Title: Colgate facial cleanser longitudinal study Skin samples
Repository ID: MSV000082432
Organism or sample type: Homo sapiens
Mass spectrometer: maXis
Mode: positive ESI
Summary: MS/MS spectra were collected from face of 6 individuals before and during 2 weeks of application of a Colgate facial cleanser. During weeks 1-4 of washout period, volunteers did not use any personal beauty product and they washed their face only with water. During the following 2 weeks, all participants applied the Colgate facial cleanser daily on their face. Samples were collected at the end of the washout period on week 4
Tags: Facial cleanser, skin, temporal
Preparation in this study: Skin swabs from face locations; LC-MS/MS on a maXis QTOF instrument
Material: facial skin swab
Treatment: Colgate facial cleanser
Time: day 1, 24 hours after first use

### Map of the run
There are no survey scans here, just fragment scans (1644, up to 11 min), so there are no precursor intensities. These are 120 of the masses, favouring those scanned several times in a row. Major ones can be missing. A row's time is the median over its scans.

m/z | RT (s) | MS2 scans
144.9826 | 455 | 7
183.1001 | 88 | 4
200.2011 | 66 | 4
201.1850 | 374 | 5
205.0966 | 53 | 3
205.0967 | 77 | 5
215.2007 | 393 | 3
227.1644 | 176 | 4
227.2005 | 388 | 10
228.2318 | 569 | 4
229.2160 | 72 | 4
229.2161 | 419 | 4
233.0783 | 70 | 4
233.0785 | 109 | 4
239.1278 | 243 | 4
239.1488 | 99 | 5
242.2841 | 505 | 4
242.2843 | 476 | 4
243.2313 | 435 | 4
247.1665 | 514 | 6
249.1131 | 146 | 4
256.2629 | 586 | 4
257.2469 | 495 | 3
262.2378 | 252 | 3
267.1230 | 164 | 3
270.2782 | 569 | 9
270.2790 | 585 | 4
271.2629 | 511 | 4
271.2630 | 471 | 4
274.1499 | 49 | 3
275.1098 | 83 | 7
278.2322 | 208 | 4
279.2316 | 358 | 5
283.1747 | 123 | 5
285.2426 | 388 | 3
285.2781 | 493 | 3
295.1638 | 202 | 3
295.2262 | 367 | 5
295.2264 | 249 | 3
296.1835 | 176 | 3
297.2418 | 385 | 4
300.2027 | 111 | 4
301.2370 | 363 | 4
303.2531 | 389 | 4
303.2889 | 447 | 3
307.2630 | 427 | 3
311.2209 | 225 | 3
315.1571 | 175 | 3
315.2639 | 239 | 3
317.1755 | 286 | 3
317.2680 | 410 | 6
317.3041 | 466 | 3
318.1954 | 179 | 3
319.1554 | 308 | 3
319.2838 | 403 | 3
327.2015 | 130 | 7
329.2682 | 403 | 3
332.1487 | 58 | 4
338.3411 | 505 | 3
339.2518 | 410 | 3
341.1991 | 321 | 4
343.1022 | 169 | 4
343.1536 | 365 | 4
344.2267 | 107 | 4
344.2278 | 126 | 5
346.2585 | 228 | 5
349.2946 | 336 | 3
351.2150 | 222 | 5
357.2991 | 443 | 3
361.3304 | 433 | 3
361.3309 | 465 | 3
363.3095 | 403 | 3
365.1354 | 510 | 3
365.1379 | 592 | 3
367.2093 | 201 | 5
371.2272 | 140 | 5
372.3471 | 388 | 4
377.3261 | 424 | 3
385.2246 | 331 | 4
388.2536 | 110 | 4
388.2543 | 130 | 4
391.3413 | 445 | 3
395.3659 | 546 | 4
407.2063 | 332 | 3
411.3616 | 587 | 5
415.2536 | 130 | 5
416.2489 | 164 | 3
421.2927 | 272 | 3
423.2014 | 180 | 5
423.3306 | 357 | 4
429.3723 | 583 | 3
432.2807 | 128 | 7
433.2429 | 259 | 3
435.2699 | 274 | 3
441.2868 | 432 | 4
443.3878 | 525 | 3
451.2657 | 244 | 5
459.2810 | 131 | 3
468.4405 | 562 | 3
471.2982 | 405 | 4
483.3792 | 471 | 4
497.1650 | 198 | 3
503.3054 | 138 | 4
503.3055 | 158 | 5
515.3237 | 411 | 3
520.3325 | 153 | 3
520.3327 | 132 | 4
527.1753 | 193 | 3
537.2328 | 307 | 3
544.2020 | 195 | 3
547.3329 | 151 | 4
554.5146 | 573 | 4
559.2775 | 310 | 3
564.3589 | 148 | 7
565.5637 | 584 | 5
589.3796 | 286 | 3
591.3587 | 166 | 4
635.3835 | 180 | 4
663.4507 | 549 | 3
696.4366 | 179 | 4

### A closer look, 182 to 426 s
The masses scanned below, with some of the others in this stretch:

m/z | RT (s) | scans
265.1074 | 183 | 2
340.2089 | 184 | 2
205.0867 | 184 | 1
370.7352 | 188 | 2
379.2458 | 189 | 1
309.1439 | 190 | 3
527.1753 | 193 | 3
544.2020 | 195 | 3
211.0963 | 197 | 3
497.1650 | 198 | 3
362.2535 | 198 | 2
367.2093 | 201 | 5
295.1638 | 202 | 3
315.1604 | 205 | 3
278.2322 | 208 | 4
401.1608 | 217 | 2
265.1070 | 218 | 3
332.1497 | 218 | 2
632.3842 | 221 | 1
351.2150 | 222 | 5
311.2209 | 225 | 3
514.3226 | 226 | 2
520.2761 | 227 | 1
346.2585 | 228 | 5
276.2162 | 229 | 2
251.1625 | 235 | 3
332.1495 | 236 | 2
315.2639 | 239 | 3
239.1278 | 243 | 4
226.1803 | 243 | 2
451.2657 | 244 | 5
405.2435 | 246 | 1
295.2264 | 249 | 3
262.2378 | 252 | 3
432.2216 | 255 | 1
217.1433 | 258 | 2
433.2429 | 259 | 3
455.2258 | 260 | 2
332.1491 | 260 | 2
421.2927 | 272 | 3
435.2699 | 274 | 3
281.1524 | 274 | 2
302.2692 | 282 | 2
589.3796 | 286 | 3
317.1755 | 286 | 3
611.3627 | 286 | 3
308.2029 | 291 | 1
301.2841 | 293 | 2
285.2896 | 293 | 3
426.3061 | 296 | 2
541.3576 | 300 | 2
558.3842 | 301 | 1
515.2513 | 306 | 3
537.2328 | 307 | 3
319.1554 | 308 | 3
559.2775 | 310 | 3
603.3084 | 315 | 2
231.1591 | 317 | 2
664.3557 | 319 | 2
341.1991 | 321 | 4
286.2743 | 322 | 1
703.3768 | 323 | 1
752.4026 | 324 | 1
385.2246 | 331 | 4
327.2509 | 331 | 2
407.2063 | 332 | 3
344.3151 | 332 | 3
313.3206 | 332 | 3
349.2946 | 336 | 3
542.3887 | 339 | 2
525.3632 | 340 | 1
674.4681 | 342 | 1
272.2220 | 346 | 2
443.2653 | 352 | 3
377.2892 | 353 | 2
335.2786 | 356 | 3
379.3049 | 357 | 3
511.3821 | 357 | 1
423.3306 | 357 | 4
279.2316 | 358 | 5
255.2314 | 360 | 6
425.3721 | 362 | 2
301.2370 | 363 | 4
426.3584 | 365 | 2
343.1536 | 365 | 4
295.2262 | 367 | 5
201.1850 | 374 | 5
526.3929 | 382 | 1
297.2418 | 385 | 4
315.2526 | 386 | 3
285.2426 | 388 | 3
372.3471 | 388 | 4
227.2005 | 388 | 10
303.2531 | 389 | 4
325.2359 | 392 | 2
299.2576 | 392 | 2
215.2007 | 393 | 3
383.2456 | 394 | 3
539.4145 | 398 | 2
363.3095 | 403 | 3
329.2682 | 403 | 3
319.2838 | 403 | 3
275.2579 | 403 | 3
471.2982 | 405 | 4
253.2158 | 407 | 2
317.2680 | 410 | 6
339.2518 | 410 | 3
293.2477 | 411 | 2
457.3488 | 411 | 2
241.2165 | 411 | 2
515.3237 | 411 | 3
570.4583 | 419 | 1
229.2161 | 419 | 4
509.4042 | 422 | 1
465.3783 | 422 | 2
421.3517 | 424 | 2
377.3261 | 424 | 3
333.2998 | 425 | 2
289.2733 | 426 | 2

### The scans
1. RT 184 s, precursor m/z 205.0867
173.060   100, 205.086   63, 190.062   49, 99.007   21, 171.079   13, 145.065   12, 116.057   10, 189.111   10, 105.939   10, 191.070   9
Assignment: The ion is C12H13O3+. Confidence 1.00.
Annotated peaks:
- m/z 205.086 C12H13O3+ precursor
- m/z 191.070 C11H11O3+
- m/z 173.060 C11H9O2+
- m/z 145.065 C10H9O+

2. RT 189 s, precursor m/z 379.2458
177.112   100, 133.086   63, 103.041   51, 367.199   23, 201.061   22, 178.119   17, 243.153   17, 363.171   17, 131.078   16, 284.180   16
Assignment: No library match. No confident formula.

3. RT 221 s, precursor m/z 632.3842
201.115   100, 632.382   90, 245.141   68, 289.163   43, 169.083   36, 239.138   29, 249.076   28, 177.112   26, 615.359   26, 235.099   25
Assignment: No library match. No confident formula. Losses from the precursor: NH3 to 615.359.

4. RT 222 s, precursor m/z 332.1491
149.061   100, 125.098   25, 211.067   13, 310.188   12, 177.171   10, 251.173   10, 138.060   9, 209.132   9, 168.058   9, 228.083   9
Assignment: The ion is C18H22NO5+. Confidence 0.91.
Annotated peaks:
- m/z 228.083 C17H10N+
- m/z 209.132 C16H17+
- m/z 149.061 C9H9O2+
- m/z 125.098 C8H13O+

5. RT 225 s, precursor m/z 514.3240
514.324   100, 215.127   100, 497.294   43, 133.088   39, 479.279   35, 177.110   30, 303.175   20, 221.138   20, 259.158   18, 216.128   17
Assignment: The ion is C23H48NO11+. Confidence 0.95.
Annotated peaks:
- m/z 514.324 C23H48NO11+ precursor
- m/z 497.294 C23H45O11+
- m/z 221.138 C10H21O5+
- m/z 215.127 C11H19O4+

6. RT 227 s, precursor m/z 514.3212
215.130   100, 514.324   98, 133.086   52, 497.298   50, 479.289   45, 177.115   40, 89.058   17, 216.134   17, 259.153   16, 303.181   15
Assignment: The ion is C23H48NO11+. Confidence 0.95.
Annotated peaks:
- m/z 514.324 C23H48NO11+ precursor
- m/z 497.298 C23H45O11+
- m/z 479.289 C23H43O10+
- m/z 259.153 C13H23O5+
- m/z 215.130 C11H19O4+
- m/z 133.086 C6H13O3+

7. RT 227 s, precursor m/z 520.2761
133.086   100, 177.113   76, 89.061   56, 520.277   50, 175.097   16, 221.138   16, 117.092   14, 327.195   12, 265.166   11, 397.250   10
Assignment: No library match. No confident formula. By mass alone: 89.061 C4H9O2+. Commonly read as 89.061 (polyethylene glycol unit), though other structures fit.

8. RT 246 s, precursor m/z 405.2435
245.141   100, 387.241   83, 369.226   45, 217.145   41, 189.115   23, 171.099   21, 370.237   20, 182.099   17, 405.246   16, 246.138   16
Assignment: Best ion formula, uncertain: C21H35F2O5+. A better scan would help confirm this.

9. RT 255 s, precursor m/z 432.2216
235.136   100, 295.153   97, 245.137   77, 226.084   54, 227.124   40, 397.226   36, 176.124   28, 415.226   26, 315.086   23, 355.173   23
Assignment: Best ion formula, uncertain: C20H34NO9+. Another ion of the same compound would help confirm this.

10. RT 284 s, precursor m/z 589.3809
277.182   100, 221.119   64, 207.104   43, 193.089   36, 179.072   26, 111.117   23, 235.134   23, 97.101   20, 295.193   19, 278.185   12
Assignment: The ion is C28H61O8S2+. Confidence 0.96.
Annotated peaks:
- m/z 277.182 C17H25O3+
- m/z 235.134 C14H19O3+
- m/z 221.119 C13H17O3+
- m/z 207.104 C12H15O3+
- m/z 193.089 C8H17O3S+
- m/z 179.072 C10H11O3+
- m/z 111.117 C8H15+
- m/z 97.101 C7H13+

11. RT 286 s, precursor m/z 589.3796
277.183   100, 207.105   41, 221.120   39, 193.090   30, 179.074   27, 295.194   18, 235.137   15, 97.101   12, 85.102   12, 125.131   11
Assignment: The ion is C28H61O8S2+. Confidence 0.96.
Annotated peaks:
- m/z 235.137 C11H23O3S+
- m/z 207.105 C9H19O3S+
- m/z 193.090 C8H17O3S+
- m/z 179.074 C7H15O3S+
- m/z 97.101 C7H13+
- m/z 85.102 C6H13+

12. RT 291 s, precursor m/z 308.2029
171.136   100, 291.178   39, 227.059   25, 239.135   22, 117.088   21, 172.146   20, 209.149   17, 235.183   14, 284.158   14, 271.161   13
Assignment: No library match. No confident formula. Losses from the precursor: NH3 to 291.178.

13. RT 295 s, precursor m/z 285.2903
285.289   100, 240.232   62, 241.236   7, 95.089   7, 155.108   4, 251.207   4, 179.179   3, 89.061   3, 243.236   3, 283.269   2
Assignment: C17H37N2O+; most likely C17H36N2O as [M+H]+. No structure assigned. Confidence 0.91.
Possible structures for C17H36N2O [M+H]+ (probability):
- N-[3-(Dimethylamino)propyl]dodecanamide, CCCCCCCCCCCC(=O)NCCCN(C)C 0.06
- N-[2-(dimethylamino)ethyl]tridecanamide, CCCCCCCCCCCCC(=O)NCCN(C)C 0.04
- not listed 0.90
Annotated peaks:
- m/z 285.289 C17H37N2O+ precursor
- m/z 240.232 C15H30NO+

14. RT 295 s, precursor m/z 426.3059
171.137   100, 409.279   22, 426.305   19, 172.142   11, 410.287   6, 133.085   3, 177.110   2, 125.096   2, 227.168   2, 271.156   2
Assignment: C20H44NO8+; most likely C20H40O8 as [M+NH4]+. No structure assigned. Confidence 0.97. Class: Fatty Acyls.
Possible structures for C20H40O8 [M+NH4]+ (probability):
- CCCCCCCC(=O)OCCOCCOCCOCCOCCOCCO 0.32
- CCCCC(CC)C(=O)OCCOCCOCCOCCOCCOCCO 0.26
- not listed 0.42
Annotated peaks:
- m/z 426.305 C20H44NO8+ precursor
- m/z 409.279 C20H41O8+
- m/z 171.137 C10H19O2+

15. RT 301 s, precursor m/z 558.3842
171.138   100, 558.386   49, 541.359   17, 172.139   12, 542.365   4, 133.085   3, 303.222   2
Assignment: Likely CCCCCCCC(=O)OCCOCCOCCOCCOCCOCCOCCOCCOCCO (C26H52O11, [M+NH4]+). Confidence 0.73. Class: Fatty Acyls.
Possible structures for C26H52O11 [M+NH4]+ (probability):
- CCCCCCCC(=O)OCCOCCOCCOCCOCCOCCOCCOCCOCCO 0.73
- CCCCC(CC)C(=O)OCCOCCOCCOCCOCCOCCOCCOCCOCCO 0.05
- not listed 0.22
Annotated peaks:
- m/z 558.386 C26H56NO11+ precursor
- m/z 541.359 C26H53O11+
- m/z 171.138 C10H19O2+ from *CCOC(=O)CCCCCCC

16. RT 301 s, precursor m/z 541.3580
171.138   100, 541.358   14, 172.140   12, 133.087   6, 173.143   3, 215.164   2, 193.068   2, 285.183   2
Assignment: Comes out with scan 15, and together they fit one molecule, C26H52O11, as [M+NH4]+ there and [M+H]+ here. So this ion is probably C26H53O11+.
Annotated peaks:
- m/z 541.358 C26H53O11+ precursor
- m/z 171.138 C10H19O2+
- m/z 133.087 C6H13O3+

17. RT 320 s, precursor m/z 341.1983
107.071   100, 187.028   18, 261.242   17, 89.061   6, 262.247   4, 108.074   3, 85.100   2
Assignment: Tentatively 2-(2-undecoxyethoxy)ethyl hydrogen sulfate, CCCCCCCCCCCOCCOCCOS(=O)(=O)O or a related isomer (C15H32O6S, [M+H]+). Confidence 0.59.
Annotated peaks:
- m/z 261.242 C15H33O3+
- m/z 187.028 C4H11O6S+
- m/z 107.071 C4H11O3+
- m/z 89.061 C4H9O2+

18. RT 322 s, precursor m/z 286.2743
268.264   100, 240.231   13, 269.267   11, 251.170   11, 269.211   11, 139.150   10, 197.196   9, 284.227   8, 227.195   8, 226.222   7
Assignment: C17H36NO2+; most likely C17H35NO2 as [M+H]+. No structure assigned. Confidence 0.94.
Annotated peaks:
- m/z 268.264 C17H34NO+
- m/z 240.231 C15H30NO+
- m/z 139.150 C10H19+

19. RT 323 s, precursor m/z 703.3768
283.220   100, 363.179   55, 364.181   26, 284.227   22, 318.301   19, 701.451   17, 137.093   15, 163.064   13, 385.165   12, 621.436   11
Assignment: Appears at about the same time as scan 17, and the two masses fit one molecule, C15H32O6S, as [M+H]+ there and [2M+Na]+ here. So this ion is probably C30H64NaO12S2+.

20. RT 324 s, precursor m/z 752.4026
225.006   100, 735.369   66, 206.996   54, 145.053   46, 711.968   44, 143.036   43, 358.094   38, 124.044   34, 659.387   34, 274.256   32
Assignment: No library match. No confident formula.

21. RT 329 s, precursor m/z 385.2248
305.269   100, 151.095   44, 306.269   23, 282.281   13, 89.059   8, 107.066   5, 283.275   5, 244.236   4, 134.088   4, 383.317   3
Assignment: Tentatively 2-[2-(2-undecoxyethoxy)ethoxy]ethyl hydrogen sulfate, CCCCCCCCCCCOCCOCCOCCOS(=O)(=O)O or a related isomer (C17H36O7S, [M+H]+). A better scan would help confirm this. Confidence 0.62.
Annotated peaks:
- m/z 305.269 C17H37O4+
- m/z 89.059 C4H9O2+

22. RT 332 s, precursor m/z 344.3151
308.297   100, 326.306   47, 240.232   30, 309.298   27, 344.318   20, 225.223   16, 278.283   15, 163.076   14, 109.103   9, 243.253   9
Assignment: C20H42NO3+; most likely C20H41NO3 as [M+H]+. No structure assigned. Confidence 0.91.
Annotated peaks:
- m/z 344.318 C20H42NO3+ precursor
- m/z 326.306 C20H40NO2+
- m/z 308.297 C20H38NO+
- m/z 278.283 C19H36N+
- m/z 240.232 C15H30NO+
- m/z 225.223 C15H29O+

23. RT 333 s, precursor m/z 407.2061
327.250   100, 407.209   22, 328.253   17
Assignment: Elutes with scan 21, and the two masses fit one molecule, C17H36O7S, as [M+H]+ there and [M+Na]+ here. That would make the ion C17H36NaO7S+.
Possible structures for C17H36O7S [M+Na]+ (probability):
- 2-[2-(2-undecoxyethoxy)ethoxy]ethyl hydrogen sulfate, CCCCCCCCCCCOCCOCCOCCOS(=O)(=O)O 0.46
- not listed 0.54
Annotated peaks:
- m/z 407.209 C17H36NaO7S+ precursor
- m/z 327.250 C17H36NaO4+

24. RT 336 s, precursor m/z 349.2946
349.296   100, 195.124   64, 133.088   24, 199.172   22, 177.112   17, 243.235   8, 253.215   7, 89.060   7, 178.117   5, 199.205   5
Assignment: C19H41O5+; most likely C19H40O5 as [M+H]+. No structure assigned. Confidence 0.90. Class: Organooxygen compounds.
Possible structures for C19H40O5 [M+H]+ (probability):
- 2-[2-[2-(2-undecoxyethoxy)ethoxy]ethoxy]ethanol, CCCCCCCCCCCOCCOCCOCCOCCO 0.37
- 2-[2-[2-[2-(3-methyldecoxy)ethoxy]ethoxy]ethoxy]ethanol, CCCCCCCC(C)CCOCCOCCOCCOCCO 0.06
- 2-[2-[2-(2-undecan-5-yloxyethoxy)ethoxy]ethoxy]ethanol, CCCCCCC(CCCC)OCCOCCOCCOCCO 0.05
- 2-[2-[2-[2-(2-methyldecoxy)ethoxy]ethoxy]ethoxy]ethanol, CCCCCCCCC(C)COCCOCCOCCOCCO 0.04
- 2-[2-[2-[2-(2-ethylnonoxy)ethoxy]ethoxy]ethoxy]ethanol, CCCCCCCC(CC)COCCOCCOCCOCCO 0.04
- not listed 0.44
Annotated peaks:
- m/z 349.296 C19H41O5+ precursor
- m/z 253.215 C16H29O2+
- m/z 199.205 C13H27O+
- m/z 195.124 C8H19O5+

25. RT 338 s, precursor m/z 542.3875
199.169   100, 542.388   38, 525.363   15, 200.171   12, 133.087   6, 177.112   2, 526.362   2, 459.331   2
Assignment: Likely CCCCCCCCCC(=O)OCCOCCOCCOCCOCCOCCOCCOCCO (C26H52O10, [M+NH4]+). Confidence 0.70. Class: Fatty Acyls.
Possible structures for C26H52O10 [M+NH4]+ (probability):
- CCCCCCCCCC(=O)OCCOCCOCCOCCOCCOCCOCCOCCO 0.70
- not listed 0.30
Annotated peaks:
- m/z 542.388 C26H56NO10+ precursor
- m/z 525.363 C26H53O10+
- m/z 199.169 C12H23O2+ from *CCOC(=O)CCCCCCCCC
- m/z 133.087 C6H13O3+ from *CCOCCOCCO

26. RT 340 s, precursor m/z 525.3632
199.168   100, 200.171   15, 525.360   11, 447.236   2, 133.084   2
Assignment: Appears at about the same time as scan 25, and the two masses fit one molecule, C26H52O10, as [M+NH4]+ there and [M+H]+ here. So this ion is probably C26H53O10+.
Annotated peaks:
- m/z 525.360 C26H53O10+ precursor
- m/z 199.168 C12H23O2+

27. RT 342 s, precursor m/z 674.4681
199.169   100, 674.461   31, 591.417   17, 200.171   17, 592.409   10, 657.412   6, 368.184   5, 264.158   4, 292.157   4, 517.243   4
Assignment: Best ion formula, uncertain: C32H68NO13+. Another ion of the same compound would help confirm this. Confidence 0.72.
Annotated peaks:
- m/z 592.409 C30H58NO10+
- m/z 591.417 C31H59O10+
- m/z 292.157 C16H22NO4+
- m/z 199.169 C12H23O2+

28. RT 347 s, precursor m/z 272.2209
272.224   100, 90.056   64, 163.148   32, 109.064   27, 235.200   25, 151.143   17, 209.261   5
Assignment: C15H30NO3+; most likely C15H29NO3 as [M+H]+. No structure assigned. Confidence 0.95. Class: Carboxylic acids and derivatives.
Annotated peaks:
- m/z 272.224 C15H30NO3+ precursor
- m/z 163.148 C12H19+
- m/z 109.064 C7H9O+
- m/z 90.056 C3H8NO2+

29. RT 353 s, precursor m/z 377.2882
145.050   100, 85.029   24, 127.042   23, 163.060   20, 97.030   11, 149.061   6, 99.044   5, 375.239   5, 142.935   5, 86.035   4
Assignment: C20H41O6+; most likely C20H40O6 as [M+H]+. No structure assigned. Confidence 0.92. Class: Fatty Acyls.
Possible structures for C20H40O6 [M+H]+ (probability):
- 2-(hydroxymethyl)-6-tetradecoxyoxane-3,4,5-triol, CCCCCCCCCCCCCCOC1OC(CO)C(O)C(O)C1O 0.50
- 2-[(1R)-1,2-dihydroxyethyl]-5-tetradecoxyoxolane-3,4-diol, CCCCCCCCCCCCCCOC1OC(C(O)CO)C(O)C1O 0.04
- not listed 0.46
Annotated peaks:
- m/z 163.060 C6H11O5+
- m/z 149.061 C9H9O2+
- m/z 145.050 C6H9O4+
- m/z 99.044 C5H7O2+
- m/z 97.030 C5H5O2+
- m/z 85.029 C4H5O2+

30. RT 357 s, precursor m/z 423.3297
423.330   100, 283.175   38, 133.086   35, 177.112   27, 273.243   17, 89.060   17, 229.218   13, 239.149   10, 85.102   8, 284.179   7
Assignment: C22H47O7+; most likely C22H46O7 as [M+H]+. No structure assigned. Confidence 0.96. Class: Organooxygen compounds.
Possible structures for C22H46O7 [M+H]+ (probability):
- CCCCCCCCCCOCCOCCOCCOCCOCCOCCO 0.47
- CC(C)CCCCCCCOCCOCCOCCOCCOCCOCCO 0.04
- CCCCCC(CCC)COCCOCCOCCOCCOCCOCCO 0.04
- not listed 0.45
Annotated peaks:
- m/z 423.330 C22H47O7+ precursor
- m/z 283.175 C12H27O7+
- m/z 273.243 C16H33O3+
- m/z 239.149 C10H23O6+
- m/z 229.218 C14H29O2+
- m/z 177.112 C8H17O4+
- m/z 133.086 C6H13O3+
- m/z 89.060 C4H9O2+
- m/z 85.102 C6H13+

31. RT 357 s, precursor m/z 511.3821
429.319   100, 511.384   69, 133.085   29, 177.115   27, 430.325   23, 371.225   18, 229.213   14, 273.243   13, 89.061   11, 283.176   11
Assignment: C26H55O9+; most likely C26H54O9 as [M+H]+. No structure assigned. Confidence 0.94. Class: Organooxygen compounds.
Possible structures for C26H54O9 [M+H]+ (probability):
- CCCCCCCCCCOCCOCCOCCOCCOCCOCCOCCOCCO 0.48
- CC(C)CCCCCCCOCCOCCOCCOCCOCCOCCOCCOCCO 0.05
- CCCCCCC(CCC)OCCOCCOCCOCCOCCOCCOCCOCCO 0.03
- not listed 0.44
Annotated peaks:
- m/z 511.384 C26H55O9+ precursor
- m/z 429.319 C24H45O6+
- m/z 283.176 C12H27O7+
- m/z 273.243 C16H33O3+
- m/z 133.085 C6H13O3+
- m/z 89.061 C4H9O2+

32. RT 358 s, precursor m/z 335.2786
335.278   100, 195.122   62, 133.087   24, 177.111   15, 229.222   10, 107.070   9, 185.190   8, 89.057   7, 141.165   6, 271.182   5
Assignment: C18H39O5+; most likely C18H38O5 as [M+H]+. No structure assigned. Confidence 0.97. Class: Organooxygen compounds.
Possible structures for C18H38O5 [M+H]+ (probability):
- 2-[2-[2-(2-decoxyethoxy)ethoxy]ethoxy]ethanol, CCCCCCCCCCOCCOCCOCCOCCO 0.38
- 2-[2-[2-[2-(2-methylnonoxy)ethoxy]ethoxy]ethoxy]ethanol, CCCCCCCC(C)COCCOCCOCCOCCO 0.03
- not listed 0.59
Annotated peaks:
- m/z 335.278 C18H39O5+ precursor
- m/z 195.122 C8H19O5+
- m/z 185.190 C12H25O+
- m/z 141.165 C10H21+
- m/z 107.070 C4H11O3+

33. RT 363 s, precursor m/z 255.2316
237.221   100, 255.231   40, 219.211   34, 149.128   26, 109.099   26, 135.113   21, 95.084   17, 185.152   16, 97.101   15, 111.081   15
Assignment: The ion is C16H31O2+. Confidence 1.00.
Annotated peaks:
- m/z 255.231 C16H31O2+ precursor
- m/z 237.221 C16H29O+
- m/z 219.211 C16H27+
- m/z 111.081 C7H11O+
- m/z 97.101 C7H13+

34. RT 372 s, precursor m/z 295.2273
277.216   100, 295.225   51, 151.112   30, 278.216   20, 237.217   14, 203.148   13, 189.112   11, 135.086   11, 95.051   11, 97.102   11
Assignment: The ion is C18H31O3+. Confidence 0.99.
Annotated peaks:
- m/z 295.225 C18H31O3+ precursor
- m/z 277.216 C18H29O2+
- m/z 151.112 C10H15O+
- m/z 97.102 C7H13+
- m/z 95.051 C6H7O+

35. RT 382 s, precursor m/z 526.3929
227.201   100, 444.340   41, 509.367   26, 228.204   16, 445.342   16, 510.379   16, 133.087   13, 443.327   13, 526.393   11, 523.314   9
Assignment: Tentatively CCCCCCCCCCCC(=O)OCCOCCOCCOCCOCCOCCOCCO or a related isomer (C26H52O9, [M+NH4]+). A better scan would help confirm this. Confidence 0.67.
Annotated peaks:
- m/z 526.393 C26H56NO9+ precursor
- m/z 509.367 C26H53O9+
- m/z 227.201 C14H27O2+
- m/z 133.087 C6H13O3+

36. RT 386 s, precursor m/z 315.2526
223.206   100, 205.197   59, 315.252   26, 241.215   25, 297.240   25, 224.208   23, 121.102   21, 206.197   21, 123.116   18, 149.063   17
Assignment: C18H35O4+; most likely C18H34O4 as [M+H]+. No structure assigned. Confidence 0.92.
Annotated peaks:
- m/z 315.252 C18H35O4+ precursor
- m/z 223.206 C15H27O+
- m/z 205.197 C15H25+
- m/z 123.116 C9H15+
- m/z 121.102 C9H13+

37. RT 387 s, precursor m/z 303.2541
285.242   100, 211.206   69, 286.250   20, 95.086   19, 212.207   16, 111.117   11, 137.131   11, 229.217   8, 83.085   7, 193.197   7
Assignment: Level 3: C17H34O4 | [M+H]+ | MG 14:0 or isomer. The spectrum gives chain length, not branching or attachment site. Class: monoacylglycerol.
Annotated peaks:
- m/z 285.242 C17H33O3+
- m/z 229.217 C14H29O2+
- m/z 211.206 C14H27O+
- m/z 111.117 C8H15+
- m/z 95.086 C7H11+
- m/z 83.085 C6H11+

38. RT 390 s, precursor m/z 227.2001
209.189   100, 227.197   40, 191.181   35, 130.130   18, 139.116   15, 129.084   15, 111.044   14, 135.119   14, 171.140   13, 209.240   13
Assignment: C14H27O2+; most likely C14H26O2 as [M+H]+. No structure assigned. Confidence 0.96. Class: Lactones.
Possible structures for C14H26O2 [M+H]+ (probability):
- delta-Tetradecalactone, CCCCCCCCCC1CCCC(=O)O1 0.38
- 4-decyl-3-methyloxetan-2-one, CCCCCCCCCCC1OC(=O)C1C 0.07
- 5-[(3R,6S)-3,6-dimethyloctyl]oxolan-2-one, CCC(C)CCC(C)CCC1CCC(=O)O1 0.07
- 5-(5-methylnonyl)oxolan-2-one, CCCCC(C)CCCCC1CCC(=O)O1 0.05
- not listed 0.43
Annotated peaks:
- m/z 209.189 C14H25O+
- m/z 191.181 C14H23+

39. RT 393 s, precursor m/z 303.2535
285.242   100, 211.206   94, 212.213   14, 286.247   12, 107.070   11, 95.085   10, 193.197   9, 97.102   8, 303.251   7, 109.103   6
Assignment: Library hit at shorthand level: MG 14:0 | C17H34O4 | [M+H]+. Compound class: monoacylglycerol.
Annotated peaks:
- m/z 303.251 C17H35O4+ precursor
- m/z 285.242 C17H33O3+
- m/z 211.206 C14H27O+
- m/z 193.197 C14H25+
- m/z 109.103 C8H13+
- m/z 97.102 C7H13+
- m/z 95.085 C7H11+

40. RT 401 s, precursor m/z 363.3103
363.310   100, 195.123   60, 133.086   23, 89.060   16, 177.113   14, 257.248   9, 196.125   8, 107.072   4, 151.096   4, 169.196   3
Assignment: Putatively 3,6,9,12-Tetraoxatetracosan-1-ol (C20H42O5, [M+H]+): CCCCCCCCCCCCOCCOCCOCCOCCO Chain isomers are possible.
Annotated peaks:
- m/z 363.310 C20H43O5+ precursor
- m/z 257.248 C16H33O2+
- m/z 195.123 C8H19O5+
- m/z 169.196 C12H25+
- m/z 151.096 C6H15O4+

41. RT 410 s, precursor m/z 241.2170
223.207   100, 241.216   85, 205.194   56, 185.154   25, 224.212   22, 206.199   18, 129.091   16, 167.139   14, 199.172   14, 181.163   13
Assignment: C15H29O2+; most likely C15H28O2 as [M+H]+. No structure assigned. Confidence 0.92.
Annotated peaks:
- m/z 241.216 C15H29O2+ precursor
- m/z 223.207 C15H27O+
- m/z 185.154 C11H21O2+
- m/z 129.091 C7H13O2+

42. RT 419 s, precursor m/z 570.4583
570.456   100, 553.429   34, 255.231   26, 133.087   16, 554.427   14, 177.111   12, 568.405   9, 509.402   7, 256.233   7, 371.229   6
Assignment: The ion is C29H64NO9+. Confidence 0.98. Class: Organooxygen compounds.
Annotated peaks:
- m/z 570.456 C29H64NO9+ precursor
- m/z 554.427 C28H60NO9+
- m/z 553.429 C29H61O9+
- m/z 371.229 C16H35O9+
- m/z 255.231 C16H31O2+
- m/z 133.087 C6H13O3+

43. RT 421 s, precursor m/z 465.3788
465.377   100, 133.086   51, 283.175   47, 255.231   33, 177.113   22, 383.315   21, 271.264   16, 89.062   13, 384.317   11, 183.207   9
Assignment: C25H53O7+; most likely C25H52O7 as [M+H]+. No structure assigned. Confidence 0.93. Class: Organooxygen compounds.
Possible structures for C25H52O7 [M+H]+ (probability):
- CCCCCCCCCCCCCOCCOCCOCCOCCOCCOCCO 0.26
- CC(C)CCCCCCCCCCOCCOCCOCCOCCOCCOCCO 0.04
- not listed 0.70
Annotated peaks:
- m/z 465.377 C25H53O7+ precursor
- m/z 383.315 C23H43O4+
- m/z 283.175 C12H27O7+
- m/z 271.264 C17H35O2+
- m/z 255.231 C16H31O2+

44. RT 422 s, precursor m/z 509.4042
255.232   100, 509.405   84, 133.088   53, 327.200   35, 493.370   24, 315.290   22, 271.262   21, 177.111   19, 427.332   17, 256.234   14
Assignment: C27H57O8+; most likely C27H56O8 as [M+H]+. No structure assigned. Confidence 0.91. Class: Organooxygen compounds.
Possible structures for C27H56O8 [M+H]+ (probability):
- CCCCCCCCCCCCCOCCOCCOCCOCCOCCOCCOCCO 0.20
- CC(C)CCCCCCCCCCOCCOCCOCCOCCOCCOCCOCCO 0.05
- not listed 0.75
Annotated peaks:
- m/z 509.405 C27H57O8+ precursor
- m/z 327.200 C14H31O8+
- m/z 315.290 C19H39O3+
- m/z 271.262 C17H35O2+
- m/z 255.232 C16H31O2+

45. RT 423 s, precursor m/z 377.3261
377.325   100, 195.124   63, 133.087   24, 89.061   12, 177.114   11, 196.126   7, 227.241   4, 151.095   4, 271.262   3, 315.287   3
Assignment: C21H45O5+; most likely C21H44O5 as [M+H]+. No structure assigned. Confidence 0.95. Class: Organooxygen compounds.
Possible structures for C21H44O5 [M+H]+ (probability):
- 2-[2-[2-(2-tridecoxyethoxy)ethoxy]ethoxy]ethanol, CCCCCCCCCCCCCOCCOCCOCCOCCO 0.43
- 2-[2-[2-[2-(11-methyldodecoxy)ethoxy]ethoxy]ethoxy]ethanol, CC(C)CCCCCCCCCCOCCOCCOCCOCCO 0.05
- not listed 0.52
Annotated peaks:
- m/z 377.325 C21H45O5+ precursor
- m/z 195.124 C8H19O5+

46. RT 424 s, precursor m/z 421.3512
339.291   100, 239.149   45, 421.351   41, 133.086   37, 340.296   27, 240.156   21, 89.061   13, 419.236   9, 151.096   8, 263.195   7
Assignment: C23H49O6+; most likely C23H48O6 as [M+H]+. No structure assigned. Confidence 0.93. Class: Organooxygen compounds.
Possible structures for C23H48O6 [M+H]+ (probability):
- 2-[2-[2-[2-(2-tridecoxyethoxy)ethoxy]ethoxy]ethoxy]ethanol, CCCCCCCCCCCCCOCCOCCOCCOCCOCCO 0.30
- CC(C)CCCCCCCCCCOCCOCCOCCOCCOCCO 0.05
- not listed 0.65
Annotated peaks:
- m/z 421.351 C23H49O6+ precursor
- m/z 339.291 C21H39O3+
- m/z 239.149 C10H23O6+
- m/z 151.096 C6H15O4+

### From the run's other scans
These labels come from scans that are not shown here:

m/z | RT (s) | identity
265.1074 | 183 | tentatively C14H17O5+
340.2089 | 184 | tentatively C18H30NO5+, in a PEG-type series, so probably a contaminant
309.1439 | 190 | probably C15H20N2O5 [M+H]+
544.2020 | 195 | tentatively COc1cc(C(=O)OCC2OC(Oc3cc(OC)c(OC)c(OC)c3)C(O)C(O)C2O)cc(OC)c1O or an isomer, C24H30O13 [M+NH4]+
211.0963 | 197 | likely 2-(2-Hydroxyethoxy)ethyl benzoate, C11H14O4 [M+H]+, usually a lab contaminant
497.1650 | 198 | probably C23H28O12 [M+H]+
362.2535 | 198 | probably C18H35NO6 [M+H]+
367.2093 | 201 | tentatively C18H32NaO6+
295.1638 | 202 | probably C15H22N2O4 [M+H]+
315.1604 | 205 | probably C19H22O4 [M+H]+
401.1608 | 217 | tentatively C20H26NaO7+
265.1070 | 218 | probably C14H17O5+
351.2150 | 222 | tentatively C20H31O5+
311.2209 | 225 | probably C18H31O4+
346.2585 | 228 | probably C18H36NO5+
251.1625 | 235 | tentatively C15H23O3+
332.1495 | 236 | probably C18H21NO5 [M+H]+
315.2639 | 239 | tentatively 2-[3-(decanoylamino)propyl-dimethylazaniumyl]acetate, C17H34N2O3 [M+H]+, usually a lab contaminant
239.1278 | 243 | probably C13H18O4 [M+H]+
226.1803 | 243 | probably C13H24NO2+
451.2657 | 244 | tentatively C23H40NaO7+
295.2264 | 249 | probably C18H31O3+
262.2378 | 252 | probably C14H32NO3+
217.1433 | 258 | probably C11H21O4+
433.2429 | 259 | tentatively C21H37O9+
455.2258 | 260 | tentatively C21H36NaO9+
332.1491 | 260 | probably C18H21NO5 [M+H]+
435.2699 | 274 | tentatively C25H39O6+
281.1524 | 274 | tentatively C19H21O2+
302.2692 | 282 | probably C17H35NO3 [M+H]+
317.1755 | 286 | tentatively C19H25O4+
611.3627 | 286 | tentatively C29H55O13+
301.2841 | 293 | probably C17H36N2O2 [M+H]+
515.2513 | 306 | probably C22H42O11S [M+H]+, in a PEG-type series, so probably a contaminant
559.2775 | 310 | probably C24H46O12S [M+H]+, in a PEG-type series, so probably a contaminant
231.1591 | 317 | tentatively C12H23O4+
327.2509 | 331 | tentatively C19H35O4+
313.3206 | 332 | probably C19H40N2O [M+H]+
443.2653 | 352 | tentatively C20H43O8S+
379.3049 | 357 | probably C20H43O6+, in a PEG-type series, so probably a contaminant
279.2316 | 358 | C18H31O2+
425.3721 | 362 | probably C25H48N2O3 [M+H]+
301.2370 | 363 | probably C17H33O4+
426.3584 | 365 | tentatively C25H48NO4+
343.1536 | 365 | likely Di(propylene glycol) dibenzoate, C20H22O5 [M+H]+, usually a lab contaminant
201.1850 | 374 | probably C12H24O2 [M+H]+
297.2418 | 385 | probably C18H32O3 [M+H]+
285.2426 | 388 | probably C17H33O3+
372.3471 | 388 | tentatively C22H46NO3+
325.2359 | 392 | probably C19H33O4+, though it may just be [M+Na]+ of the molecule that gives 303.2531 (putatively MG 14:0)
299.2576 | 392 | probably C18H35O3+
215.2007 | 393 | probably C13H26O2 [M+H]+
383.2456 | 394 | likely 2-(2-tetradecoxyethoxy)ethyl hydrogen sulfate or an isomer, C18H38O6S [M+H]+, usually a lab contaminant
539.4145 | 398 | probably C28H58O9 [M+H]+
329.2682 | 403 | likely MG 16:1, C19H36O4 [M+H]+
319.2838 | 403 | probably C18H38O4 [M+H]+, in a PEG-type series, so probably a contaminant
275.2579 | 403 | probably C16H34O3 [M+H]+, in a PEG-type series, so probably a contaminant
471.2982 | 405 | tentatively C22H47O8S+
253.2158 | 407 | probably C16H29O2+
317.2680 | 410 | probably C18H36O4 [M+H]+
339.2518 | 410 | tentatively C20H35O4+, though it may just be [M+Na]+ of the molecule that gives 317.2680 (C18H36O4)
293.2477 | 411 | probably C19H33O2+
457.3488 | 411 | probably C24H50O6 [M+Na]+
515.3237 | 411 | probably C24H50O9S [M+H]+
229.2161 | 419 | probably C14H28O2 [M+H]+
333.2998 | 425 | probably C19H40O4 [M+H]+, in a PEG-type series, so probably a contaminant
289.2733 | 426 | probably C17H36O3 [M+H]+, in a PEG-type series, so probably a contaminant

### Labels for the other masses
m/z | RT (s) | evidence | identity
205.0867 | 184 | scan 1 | C12H13O3+
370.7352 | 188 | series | likely a PEG-type polymer or detergent, in a series with steps of C2H4O
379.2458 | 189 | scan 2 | unlabelled
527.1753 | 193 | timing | probably [M+H]+ of the molecule that gives 544.2020 (C24H30O13)
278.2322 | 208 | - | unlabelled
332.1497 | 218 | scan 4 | C18H22NO5+
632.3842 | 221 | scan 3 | unlabelled
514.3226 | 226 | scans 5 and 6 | C23H48NO11+
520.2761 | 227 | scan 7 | unlabelled
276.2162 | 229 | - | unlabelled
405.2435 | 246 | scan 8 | tentatively C21H35F2O5+
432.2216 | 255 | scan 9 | tentatively C20H34NO9+
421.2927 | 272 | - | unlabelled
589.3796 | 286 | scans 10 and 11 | C28H61O8S2+
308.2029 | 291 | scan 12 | unlabelled
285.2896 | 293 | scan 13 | probably C17H36N2O [M+H]+
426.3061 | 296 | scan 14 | probably C20H40O8 [M+NH4]+, in a PEG-type series, so probably a contaminant
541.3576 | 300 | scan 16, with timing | probably [M+H]+ of the molecule that gives 558.3842 (likely CCCCCCCC(=O)OCCOCCOCCOCCOCCOCCOCCOCCOCCO), usually a lab contaminant
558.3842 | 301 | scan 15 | likely CCCCCCCC(=O)OCCOCCOCCOCCOCCOCCOCCOCCOCCO, C26H52O11 [M+NH4]+, usually a lab contaminant
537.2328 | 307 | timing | probably [M+Na]+ of the molecule that gives 515.2513 (C22H42O11S), in a PEG-type series, so probably a contaminant
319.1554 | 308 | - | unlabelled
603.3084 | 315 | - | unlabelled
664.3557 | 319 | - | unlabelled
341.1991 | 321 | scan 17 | tentatively 2-(2-undecoxyethoxy)ethyl hydrogen sulfate or an isomer, C15H32O6S [M+H]+, usually a lab contaminant
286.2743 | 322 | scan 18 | probably C17H35NO2 [M+H]+
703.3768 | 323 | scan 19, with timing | probably [2M+Na]+ of the molecule that gives 341.1991 (tentatively 2-(2-undecoxyethoxy)ethyl hydrogen sulfate or an isomer), usually a lab contaminant
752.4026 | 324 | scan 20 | unlabelled
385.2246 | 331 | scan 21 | tentatively 2-[2-(2-undecoxyethoxy)ethoxy]ethyl hydrogen sulfate or an isomer, C17H36O7S [M+H]+, usually a lab contaminant
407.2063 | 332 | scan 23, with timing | probably [M+Na]+ of the molecule that gives 385.2246 (C17H36O7S), usually a lab contaminant
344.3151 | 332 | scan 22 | probably C20H41NO3 [M+H]+
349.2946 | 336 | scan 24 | probably C19H40O5 [M+H]+
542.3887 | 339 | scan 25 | likely CCCCCCCCCC(=O)OCCOCCOCCOCCOCCOCCOCCOCCO, C26H52O10 [M+NH4]+, usually a lab contaminant
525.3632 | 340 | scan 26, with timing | probably [M+H]+ of the molecule that gives 542.3887 (likely CCCCCCCCCC(=O)OCCOCCOCCOCCOCCOCCOCCOCCO), usually a lab contaminant
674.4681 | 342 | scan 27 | tentatively C32H68NO13+
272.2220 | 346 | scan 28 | probably C15H29NO3 [M+H]+
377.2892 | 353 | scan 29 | probably C20H40O6 [M+H]+
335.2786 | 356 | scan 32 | probably C18H38O5 [M+H]+, in a PEG-type series, so probably a contaminant
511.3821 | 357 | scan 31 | probably C26H54O9 [M+H]+, in a PEG-type series, so probably a contaminant
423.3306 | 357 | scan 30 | probably C22H46O7 [M+H]+, in a PEG-type series, so probably a contaminant
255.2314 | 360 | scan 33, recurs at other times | C16H31O2+ (perhaps background, or a peak's tail)
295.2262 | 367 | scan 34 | C18H31O3+
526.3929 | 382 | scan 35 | tentatively CCCCCCCCCCCC(=O)OCCOCCOCCOCCOCCOCCOCCO or an isomer, C26H52O9 [M+NH4]+, usually a lab contaminant
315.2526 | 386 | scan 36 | probably C18H34O4 [M+H]+
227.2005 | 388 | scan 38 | probably C14H26O2 [M+H]+
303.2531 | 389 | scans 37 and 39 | putatively MG 14:0, C17H34O4 [M+H]+
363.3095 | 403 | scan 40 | putatively 3,6,9,12-Tetraoxatetracosan-1-ol or an isomer, C20H42O5 [M+H]+, usually a lab contaminant
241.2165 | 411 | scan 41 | probably C15H28O2 [M+H]+
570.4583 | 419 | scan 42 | C29H64NO9+
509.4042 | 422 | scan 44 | probably C27H56O8 [M+H]+, in a PEG-type series, so probably a contaminant
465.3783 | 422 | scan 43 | probably C25H52O7 [M+H]+, in a PEG-type series, so probably a contaminant
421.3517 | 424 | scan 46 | probably C23H48O6 [M+H]+, in a PEG-type series, so probably a contaminant
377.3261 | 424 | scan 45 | probably C21H44O5 [M+H]+, in a PEG-type series, so probably a contaminant

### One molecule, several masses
- At 195 s, 2 masses probably come from one molecule, tentatively COc1cc(C(=O)OCC2OC(Oc3cc(OC)c(OC)c(OC)c3)C(O)C(O)C2O)cc(OC)c1O or an isomer (C24H30O13): 544.2020 [M+NH4]+ and 527.1753 [M+H]+.
- At 301 s, 2 masses probably come from one molecule, likely CCCCCCCC(=O)OCCOCCOCCOCCOCCOCCOCCOCCOCCO (C26H52O11), usually a lab contaminant: 558.3842 [M+NH4]+ and 541.3576 [M+H]+.
- At 306 s, 2 masses probably come from one molecule, C22H42O11S, in a PEG-type series, so probably a contaminant: 515.2513 [M+H]+ and 537.2328 [M+Na]+.
- At 321 s, 2 masses probably come from one molecule, tentatively 2-(2-undecoxyethoxy)ethyl hydrogen sulfate or an isomer (C15H32O6S), usually a lab contaminant: 341.1991 [M+H]+ and 703.3768 [2M+Na]+.
- At 331 s, 2 masses probably come from one molecule, tentatively 2-[2-(2-undecoxyethoxy)ethoxy]ethyl hydrogen sulfate or an isomer (C17H36O7S), usually a lab contaminant: 385.2246 [M+H]+ and 407.2063 [M+Na]+.
- At 339 s, 2 masses probably come from one molecule, likely CCCCCCCCCC(=O)OCCOCCOCCOCCOCCOCCOCCOCCO (C26H52O10), usually a lab contaminant: 542.3887 [M+NH4]+ and 525.3632 [M+H]+.